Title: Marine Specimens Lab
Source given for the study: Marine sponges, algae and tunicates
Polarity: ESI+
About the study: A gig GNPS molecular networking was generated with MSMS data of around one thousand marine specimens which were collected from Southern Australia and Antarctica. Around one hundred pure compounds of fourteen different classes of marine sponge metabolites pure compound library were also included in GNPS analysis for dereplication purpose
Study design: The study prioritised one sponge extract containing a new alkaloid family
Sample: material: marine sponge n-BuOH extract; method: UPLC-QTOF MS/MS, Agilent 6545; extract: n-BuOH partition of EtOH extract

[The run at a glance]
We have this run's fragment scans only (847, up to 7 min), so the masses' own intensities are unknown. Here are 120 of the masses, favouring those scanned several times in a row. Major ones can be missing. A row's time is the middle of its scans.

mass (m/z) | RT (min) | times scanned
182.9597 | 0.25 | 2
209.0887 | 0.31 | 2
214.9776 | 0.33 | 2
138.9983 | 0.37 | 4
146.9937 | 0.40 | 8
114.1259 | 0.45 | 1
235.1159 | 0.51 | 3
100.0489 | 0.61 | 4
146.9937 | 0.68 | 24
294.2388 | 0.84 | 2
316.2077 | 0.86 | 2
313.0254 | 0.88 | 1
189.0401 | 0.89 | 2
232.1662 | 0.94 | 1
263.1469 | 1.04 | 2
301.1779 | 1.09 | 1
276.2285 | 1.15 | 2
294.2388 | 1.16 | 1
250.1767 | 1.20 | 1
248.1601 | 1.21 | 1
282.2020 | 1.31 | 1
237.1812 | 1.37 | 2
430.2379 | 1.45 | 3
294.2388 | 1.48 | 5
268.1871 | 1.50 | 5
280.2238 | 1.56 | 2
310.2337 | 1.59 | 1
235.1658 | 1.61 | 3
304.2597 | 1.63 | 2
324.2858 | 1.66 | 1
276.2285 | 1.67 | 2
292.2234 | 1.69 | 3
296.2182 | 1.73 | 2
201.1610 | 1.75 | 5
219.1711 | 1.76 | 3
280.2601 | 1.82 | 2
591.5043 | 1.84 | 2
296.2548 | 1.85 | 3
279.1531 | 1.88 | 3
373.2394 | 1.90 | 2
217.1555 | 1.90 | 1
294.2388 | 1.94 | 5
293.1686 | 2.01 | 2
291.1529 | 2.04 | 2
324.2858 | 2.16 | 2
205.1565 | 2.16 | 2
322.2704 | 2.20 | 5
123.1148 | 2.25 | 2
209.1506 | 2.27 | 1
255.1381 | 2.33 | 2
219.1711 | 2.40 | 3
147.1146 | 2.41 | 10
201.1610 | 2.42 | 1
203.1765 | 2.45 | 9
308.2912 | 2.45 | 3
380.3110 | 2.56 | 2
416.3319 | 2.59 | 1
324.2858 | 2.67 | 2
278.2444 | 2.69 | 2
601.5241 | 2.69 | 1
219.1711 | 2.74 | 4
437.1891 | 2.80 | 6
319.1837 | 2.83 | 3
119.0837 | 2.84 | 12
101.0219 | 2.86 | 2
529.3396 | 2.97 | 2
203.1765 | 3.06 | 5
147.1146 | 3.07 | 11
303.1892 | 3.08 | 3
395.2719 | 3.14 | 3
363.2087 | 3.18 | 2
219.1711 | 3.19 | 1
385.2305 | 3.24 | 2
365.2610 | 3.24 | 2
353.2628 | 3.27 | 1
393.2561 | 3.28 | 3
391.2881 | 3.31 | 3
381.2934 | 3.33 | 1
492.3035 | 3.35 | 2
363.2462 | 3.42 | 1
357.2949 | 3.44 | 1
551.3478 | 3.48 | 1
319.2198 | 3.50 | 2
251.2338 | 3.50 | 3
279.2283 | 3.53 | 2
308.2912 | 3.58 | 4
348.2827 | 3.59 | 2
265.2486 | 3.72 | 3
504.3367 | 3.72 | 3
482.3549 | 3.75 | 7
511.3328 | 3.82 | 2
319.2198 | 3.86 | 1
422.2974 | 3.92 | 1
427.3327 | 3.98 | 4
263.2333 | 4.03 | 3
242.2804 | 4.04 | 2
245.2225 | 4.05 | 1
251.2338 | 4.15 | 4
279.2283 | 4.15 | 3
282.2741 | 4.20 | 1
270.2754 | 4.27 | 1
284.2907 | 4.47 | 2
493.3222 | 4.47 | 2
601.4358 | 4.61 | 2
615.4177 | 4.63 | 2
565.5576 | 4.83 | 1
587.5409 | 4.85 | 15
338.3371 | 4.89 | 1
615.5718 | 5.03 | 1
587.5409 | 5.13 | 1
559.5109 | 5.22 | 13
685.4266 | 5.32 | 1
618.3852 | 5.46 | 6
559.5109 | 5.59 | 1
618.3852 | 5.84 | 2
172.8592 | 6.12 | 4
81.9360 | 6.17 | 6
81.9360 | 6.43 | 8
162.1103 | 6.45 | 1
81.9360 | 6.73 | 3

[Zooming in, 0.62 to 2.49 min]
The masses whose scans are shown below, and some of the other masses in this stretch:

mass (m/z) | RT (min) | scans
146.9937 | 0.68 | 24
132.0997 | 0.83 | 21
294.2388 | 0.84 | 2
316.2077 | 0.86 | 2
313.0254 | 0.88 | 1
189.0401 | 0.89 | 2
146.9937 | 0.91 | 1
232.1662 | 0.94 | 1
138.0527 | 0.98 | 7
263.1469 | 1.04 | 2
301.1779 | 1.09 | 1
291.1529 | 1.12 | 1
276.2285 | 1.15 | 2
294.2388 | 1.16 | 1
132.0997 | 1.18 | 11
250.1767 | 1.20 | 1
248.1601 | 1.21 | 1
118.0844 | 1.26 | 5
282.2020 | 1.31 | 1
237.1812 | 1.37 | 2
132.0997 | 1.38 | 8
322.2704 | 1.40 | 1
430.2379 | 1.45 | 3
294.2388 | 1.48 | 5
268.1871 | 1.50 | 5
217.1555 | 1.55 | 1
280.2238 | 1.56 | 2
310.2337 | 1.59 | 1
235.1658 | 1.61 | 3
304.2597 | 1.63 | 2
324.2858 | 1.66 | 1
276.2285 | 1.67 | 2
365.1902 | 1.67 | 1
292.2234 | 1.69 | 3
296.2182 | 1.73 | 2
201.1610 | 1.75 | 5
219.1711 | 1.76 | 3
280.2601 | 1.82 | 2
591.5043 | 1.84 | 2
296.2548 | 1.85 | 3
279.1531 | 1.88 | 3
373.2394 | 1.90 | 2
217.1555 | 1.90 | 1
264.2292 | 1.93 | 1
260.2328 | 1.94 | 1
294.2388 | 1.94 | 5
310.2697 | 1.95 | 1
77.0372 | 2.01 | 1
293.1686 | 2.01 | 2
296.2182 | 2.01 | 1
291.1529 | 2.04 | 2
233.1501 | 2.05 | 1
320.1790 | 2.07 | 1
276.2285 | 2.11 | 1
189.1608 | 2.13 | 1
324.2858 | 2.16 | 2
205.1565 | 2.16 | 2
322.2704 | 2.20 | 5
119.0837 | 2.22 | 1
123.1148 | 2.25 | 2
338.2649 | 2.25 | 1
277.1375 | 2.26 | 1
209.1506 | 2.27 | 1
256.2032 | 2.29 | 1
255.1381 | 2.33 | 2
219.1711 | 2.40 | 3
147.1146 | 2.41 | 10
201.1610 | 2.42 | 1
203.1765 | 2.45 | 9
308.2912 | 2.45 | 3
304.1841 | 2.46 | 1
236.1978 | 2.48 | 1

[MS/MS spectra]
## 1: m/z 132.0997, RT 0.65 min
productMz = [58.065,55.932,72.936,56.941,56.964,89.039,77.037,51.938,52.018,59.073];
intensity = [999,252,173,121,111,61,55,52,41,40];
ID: Likely formula C6H13NO2 ([M+H]+, ion C6H14NO2+).
Fragment ions: 58.065 C3H8N+ (C3H6O2 lost); 52.018 C3H2N+

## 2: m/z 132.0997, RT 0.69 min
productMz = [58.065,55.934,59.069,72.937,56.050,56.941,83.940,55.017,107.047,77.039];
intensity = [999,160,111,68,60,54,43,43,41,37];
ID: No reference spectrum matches. No confident formula. Small ions: 58.065 C3H8N+, 56.050 C3H6N+.

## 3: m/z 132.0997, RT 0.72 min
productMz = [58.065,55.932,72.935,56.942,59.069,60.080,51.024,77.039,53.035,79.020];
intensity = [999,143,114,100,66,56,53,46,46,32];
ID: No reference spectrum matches. No confident formula. Small ions: 60.080 C3H10N+, 58.065 C3H8N+.

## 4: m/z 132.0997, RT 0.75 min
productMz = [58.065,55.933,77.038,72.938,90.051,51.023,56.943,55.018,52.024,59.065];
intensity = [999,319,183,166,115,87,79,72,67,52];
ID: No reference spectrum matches. No confident formula. Small ions: 58.065 C3H8N+.

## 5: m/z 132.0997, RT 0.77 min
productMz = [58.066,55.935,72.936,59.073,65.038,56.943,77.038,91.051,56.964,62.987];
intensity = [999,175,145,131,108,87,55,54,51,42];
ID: Likely formula C6H13NO2 ([M+H]+, ion C6H14NO2+).
Fragment ions: 65.038 C5H5+; 58.066 C3H8N+ (C3H6O2 lost)

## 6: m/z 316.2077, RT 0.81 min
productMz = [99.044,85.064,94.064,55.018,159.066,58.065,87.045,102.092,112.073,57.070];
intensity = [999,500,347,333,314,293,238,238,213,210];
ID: Likely formula C16H29NO5 ([M+H]+, ion C16H30NO5+). This scan alone may not settle the call.
Chance of each structure for C16H29NO5 [M+H]+: 0.39 COC(=O)CCC(=O)OCCN1C(C)(C)CC(O)CC1(C)C; 0.12 C=C(CC(=O)OC)OOCCN1C(C)(C)CC(O)CC1(C)C; 0.05 COC(=O)CCC(=O)OCCN1C(C)(C)CCC(O)C1(C)C; 0.44 something else
Fragment ions: 159.066 C7H11O4+; 102.092 C5H12NO+; 99.044 C5H7O2+; 94.064 C6H8N+; 87.045 C4H7O2+; 85.064 C5H9O+; 58.065 C3H8N+; 57.070 C4H9+; 55.018 C3H3O+

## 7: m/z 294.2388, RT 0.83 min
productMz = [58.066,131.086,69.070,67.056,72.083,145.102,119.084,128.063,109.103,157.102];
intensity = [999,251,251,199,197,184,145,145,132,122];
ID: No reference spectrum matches. No confident formula. Small ions: 69.070 C5H9+, 58.066 C3H8N+.

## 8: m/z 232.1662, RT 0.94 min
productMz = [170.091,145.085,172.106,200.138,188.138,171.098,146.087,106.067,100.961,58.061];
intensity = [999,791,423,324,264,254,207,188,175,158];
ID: Tentative composition C13H23NNaO+. Another ion of the same compound would help confirm this. Much of the strong signal is not assigned to this ion.

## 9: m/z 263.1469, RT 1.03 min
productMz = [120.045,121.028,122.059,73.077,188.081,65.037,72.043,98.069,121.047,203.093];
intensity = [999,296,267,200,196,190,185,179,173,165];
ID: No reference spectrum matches. No confident formula. Small ions: 73.077 C3H9N2+, 72.043 C3H6NO+.

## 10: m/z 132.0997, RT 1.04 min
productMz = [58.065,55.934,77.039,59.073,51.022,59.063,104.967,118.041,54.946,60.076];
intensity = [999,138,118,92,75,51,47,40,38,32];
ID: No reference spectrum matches. No confident formula. Small ions: 58.065 C3H8N+.

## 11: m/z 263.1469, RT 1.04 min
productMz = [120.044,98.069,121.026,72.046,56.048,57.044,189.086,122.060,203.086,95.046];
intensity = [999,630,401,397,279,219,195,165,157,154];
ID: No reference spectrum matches. No confident formula. Small ions: 72.046 C3H6NO+, 57.044 C2H5N2+.

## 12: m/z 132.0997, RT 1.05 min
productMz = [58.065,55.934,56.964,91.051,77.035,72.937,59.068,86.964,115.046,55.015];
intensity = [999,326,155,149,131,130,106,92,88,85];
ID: Likely formula C6H13NO2 ([M+H]+, ion C6H14NO2+).
Fragment ions: 58.065 C3H8N+ (C3H6O2 lost)

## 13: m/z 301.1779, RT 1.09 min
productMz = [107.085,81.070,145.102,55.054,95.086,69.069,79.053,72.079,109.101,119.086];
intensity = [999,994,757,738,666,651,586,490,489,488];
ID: Tentative composition C19H25O3+.
Fragment ions: 145.102 C11H13+; 119.086 C9H11+; 109.101 C8H13+; 107.085 C8H11+; 95.086 C7H11+; 81.070 C6H9+; 79.053 C6H7+; 69.069 C5H9+; 55.054 C4H7+

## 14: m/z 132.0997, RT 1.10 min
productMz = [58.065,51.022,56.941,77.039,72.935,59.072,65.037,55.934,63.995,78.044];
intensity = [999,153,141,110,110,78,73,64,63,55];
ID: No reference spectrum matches. No confident formula. Small ions: 58.065 C3H8N+.

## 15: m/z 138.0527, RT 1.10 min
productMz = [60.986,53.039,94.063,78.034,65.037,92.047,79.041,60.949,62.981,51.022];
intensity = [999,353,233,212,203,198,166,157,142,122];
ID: Tentative composition C5H9NNaO2+. Another ion of the same compound would help confirm this.
Fragment ions: 94.063 C4H9NNa+ (CO2 lost); 92.047 C4H7NNa+ (CH2O2 lost); 78.034 C5H4N+; 53.039 C4H5+ (CH4NNaO2 lost)

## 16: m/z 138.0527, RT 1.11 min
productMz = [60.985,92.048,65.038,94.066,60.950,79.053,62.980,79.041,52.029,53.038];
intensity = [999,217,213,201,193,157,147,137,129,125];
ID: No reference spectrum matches. No confident formula. Losses from the precursor: CH2O2 to 92.048.

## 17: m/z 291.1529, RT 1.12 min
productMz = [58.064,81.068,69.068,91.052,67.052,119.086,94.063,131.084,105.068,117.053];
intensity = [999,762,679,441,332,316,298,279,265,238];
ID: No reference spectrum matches. No confident formula. Small ions: 119.086 C9H11+, 58.064 C3H8N+.

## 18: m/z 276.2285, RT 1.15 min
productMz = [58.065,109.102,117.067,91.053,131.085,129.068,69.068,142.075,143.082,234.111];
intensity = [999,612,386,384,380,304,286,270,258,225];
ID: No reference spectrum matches. No confident formula. Small ions: 109.102 C8H13+, 58.065 C3H8N+.

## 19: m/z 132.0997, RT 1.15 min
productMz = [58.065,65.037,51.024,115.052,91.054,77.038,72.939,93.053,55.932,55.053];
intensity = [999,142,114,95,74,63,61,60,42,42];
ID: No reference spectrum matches. No confident formula. Small ions: 58.065 C3H8N+.

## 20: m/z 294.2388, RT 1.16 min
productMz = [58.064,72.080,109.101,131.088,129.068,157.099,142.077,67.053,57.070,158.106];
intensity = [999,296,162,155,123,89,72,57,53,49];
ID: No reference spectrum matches. No confident formula. Small ions: 72.080 C4H10N+, 58.064 C3H8N+, 57.070 C4H9+.

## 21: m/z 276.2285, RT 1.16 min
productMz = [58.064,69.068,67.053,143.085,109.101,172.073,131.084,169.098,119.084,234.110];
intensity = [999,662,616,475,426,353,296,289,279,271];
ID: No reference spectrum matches. No confident formula. Small ions: 58.064 C3H8N+.

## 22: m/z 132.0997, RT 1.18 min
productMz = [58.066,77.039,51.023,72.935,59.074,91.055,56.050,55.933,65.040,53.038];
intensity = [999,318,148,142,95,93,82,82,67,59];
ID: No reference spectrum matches. No confident formula. Small ions: 58.066 C3H8N+, 56.050 C3H6N+.

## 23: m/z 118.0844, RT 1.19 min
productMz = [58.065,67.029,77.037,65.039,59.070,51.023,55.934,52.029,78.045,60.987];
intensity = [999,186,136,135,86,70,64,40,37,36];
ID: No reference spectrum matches. No confident formula.

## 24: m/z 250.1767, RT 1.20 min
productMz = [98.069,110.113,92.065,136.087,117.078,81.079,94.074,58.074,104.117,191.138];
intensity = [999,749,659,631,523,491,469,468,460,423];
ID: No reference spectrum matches. No confident formula. Small ions: 104.117 C4H14N3+.

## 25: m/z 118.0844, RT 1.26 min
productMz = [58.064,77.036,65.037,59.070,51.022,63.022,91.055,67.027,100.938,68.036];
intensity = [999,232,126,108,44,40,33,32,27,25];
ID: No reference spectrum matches. No confident formula. Losses from the precursor: C2H4O2 to 58.064. Small ions: 58.064 C3H8N+.

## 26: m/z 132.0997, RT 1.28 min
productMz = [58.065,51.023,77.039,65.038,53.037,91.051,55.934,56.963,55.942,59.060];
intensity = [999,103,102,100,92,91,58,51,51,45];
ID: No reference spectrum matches. No confident formula. Small ions: 58.065 C3H8N+.

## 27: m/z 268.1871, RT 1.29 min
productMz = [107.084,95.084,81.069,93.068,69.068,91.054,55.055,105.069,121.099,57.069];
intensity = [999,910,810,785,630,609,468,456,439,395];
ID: Tentative composition C15H26NO3+. Another ion of the same compound would help confirm this. Much of the strong signal is not assigned to this ion.

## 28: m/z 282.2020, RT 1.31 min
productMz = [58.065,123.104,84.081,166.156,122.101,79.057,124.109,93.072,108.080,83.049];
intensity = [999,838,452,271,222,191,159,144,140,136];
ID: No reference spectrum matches. No confident formula. Small ions: 84.081 C5H10N+, 58.065 C3H8N+. Possible markers: 84.081 (lysine or pipecolate immonium).

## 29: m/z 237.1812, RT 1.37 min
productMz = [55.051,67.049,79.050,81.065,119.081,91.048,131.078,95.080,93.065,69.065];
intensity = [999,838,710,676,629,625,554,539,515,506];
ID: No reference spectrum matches. No confident formula.

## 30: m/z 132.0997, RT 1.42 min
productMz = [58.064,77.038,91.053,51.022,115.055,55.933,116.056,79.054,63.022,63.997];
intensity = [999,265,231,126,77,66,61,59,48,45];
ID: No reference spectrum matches. No confident formula. Small ions: 58.064 C3H8N+.

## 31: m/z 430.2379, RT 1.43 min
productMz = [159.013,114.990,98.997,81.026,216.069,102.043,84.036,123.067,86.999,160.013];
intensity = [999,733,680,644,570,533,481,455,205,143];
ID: Composition C21H36NO8+; not identified further. This scan alone may not settle the call. Much of the strong signal is not assigned to this ion.

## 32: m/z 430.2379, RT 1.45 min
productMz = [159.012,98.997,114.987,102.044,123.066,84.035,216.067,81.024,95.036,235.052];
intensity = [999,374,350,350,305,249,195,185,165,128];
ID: Composition C21H36NO8+; not identified further. This scan alone may not settle the call. Much of the strong signal is not assigned to this ion.

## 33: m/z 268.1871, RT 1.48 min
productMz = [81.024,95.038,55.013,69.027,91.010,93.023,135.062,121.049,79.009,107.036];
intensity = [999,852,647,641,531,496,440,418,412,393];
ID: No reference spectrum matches. No confident formula.

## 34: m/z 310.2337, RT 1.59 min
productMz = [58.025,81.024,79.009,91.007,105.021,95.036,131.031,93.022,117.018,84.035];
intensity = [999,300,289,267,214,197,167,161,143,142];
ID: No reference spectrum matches. No confident formula.

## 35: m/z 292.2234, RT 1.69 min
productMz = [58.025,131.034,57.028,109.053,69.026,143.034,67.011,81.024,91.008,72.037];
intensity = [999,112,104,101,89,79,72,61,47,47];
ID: Tentative composition C16H31NNaO2+. Another ion of the same compound would help confirm this. Much of the strong signal is not assigned to this ion.

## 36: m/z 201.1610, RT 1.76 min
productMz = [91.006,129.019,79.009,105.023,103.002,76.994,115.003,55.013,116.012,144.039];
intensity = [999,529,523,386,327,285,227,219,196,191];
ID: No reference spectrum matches. No confident formula.

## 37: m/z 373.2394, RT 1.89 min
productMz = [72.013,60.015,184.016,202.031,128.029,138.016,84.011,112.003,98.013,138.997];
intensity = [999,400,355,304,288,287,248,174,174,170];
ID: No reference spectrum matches. No confident formula. Small ions: 112.003 C4H2NO3+.

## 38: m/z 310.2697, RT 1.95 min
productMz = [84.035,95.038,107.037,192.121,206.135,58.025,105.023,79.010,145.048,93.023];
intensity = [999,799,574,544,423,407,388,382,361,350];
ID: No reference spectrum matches. No confident formula.

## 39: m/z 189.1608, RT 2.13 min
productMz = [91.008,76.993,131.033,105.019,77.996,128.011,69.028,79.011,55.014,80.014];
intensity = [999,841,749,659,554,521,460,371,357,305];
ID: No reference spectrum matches. No confident formula.

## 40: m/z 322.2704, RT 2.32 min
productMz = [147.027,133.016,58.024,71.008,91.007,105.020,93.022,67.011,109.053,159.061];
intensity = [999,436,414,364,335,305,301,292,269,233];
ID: Tentative composition C20H36NO2+. This scan alone may not settle the call. Much of the strong signal is not assigned to this ion.

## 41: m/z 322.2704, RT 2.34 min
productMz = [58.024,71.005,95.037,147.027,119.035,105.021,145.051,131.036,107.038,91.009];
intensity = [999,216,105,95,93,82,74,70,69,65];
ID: Tentative composition C20H36NO2+. This scan alone may not settle the call. Much of the strong signal is not assigned to this ion.

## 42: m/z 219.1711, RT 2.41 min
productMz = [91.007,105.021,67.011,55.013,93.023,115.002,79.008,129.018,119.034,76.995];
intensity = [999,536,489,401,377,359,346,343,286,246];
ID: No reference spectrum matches. No confident formula.

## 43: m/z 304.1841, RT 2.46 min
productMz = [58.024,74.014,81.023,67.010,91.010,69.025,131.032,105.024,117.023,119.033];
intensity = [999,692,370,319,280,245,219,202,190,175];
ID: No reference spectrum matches. No confident formula.

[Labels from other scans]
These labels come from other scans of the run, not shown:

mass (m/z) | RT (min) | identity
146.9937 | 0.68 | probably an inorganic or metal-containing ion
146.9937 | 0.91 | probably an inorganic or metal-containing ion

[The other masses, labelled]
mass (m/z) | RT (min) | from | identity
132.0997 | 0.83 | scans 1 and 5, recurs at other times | probably C6H13NO2 [M+H]+ (perhaps background, or a peak's tail)
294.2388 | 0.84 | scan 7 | unassigned
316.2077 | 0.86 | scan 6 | probably C16H29NO5 [M+H]+
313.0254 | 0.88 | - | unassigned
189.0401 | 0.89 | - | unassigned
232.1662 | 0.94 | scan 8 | tentatively C13H23NNaO+ (the spectrum may be mixed)
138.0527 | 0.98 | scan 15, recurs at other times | tentatively C5H9NNaO2+ (perhaps background, or a peak's tail)
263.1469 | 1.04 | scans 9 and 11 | unassigned
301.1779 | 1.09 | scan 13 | tentatively C19H25O3+
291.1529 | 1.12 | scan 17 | unassigned
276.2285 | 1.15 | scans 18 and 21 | unassigned
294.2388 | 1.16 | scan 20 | unassigned
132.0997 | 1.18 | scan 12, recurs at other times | probably C6H13NO2 [M+H]+ (perhaps background, or a peak's tail)
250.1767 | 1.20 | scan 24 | unassigned
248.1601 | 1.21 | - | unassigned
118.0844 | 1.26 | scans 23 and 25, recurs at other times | unassigned (perhaps background, or a peak's tail)
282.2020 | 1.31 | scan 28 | unassigned
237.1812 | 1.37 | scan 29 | unassigned
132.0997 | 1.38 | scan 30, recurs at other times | unassigned (perhaps background, or a peak's tail)
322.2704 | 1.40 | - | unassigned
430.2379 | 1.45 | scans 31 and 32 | probably C21H36NO8+ (the spectrum may be mixed)
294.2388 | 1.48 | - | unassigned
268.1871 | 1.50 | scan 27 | tentatively C15H26NO3+ (the spectrum may be mixed)
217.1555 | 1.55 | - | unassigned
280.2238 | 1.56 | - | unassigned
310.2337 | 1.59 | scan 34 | unassigned
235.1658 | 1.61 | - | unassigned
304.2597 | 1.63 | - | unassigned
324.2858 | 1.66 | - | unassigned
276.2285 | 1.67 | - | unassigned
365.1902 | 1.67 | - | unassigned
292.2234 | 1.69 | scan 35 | tentatively C16H31NNaO2+ (the spectrum may be mixed)
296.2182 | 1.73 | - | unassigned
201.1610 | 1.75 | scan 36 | unassigned
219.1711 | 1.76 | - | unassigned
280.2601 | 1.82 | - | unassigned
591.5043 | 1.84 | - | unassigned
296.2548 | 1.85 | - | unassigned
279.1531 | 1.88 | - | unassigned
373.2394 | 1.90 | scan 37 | unassigned
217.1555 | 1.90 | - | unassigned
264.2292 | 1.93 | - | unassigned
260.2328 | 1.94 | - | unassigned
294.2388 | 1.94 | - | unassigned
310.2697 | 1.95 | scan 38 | unassigned
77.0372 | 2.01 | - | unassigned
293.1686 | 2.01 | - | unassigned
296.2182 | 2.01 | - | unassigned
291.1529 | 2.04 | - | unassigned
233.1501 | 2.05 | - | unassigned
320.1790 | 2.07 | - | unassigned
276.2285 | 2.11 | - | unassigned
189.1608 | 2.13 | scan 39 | unassigned
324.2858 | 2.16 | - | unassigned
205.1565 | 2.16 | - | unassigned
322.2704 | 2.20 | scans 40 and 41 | tentatively C20H36NO2+ (the spectrum may be mixed)
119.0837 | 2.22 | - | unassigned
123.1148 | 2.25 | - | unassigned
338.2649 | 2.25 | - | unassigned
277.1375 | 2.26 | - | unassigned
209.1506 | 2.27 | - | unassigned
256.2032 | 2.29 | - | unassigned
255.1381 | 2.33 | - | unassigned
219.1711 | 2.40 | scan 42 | unassigned
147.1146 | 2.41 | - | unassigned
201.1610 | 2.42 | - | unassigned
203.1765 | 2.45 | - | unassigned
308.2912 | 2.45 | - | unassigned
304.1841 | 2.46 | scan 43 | unassigned
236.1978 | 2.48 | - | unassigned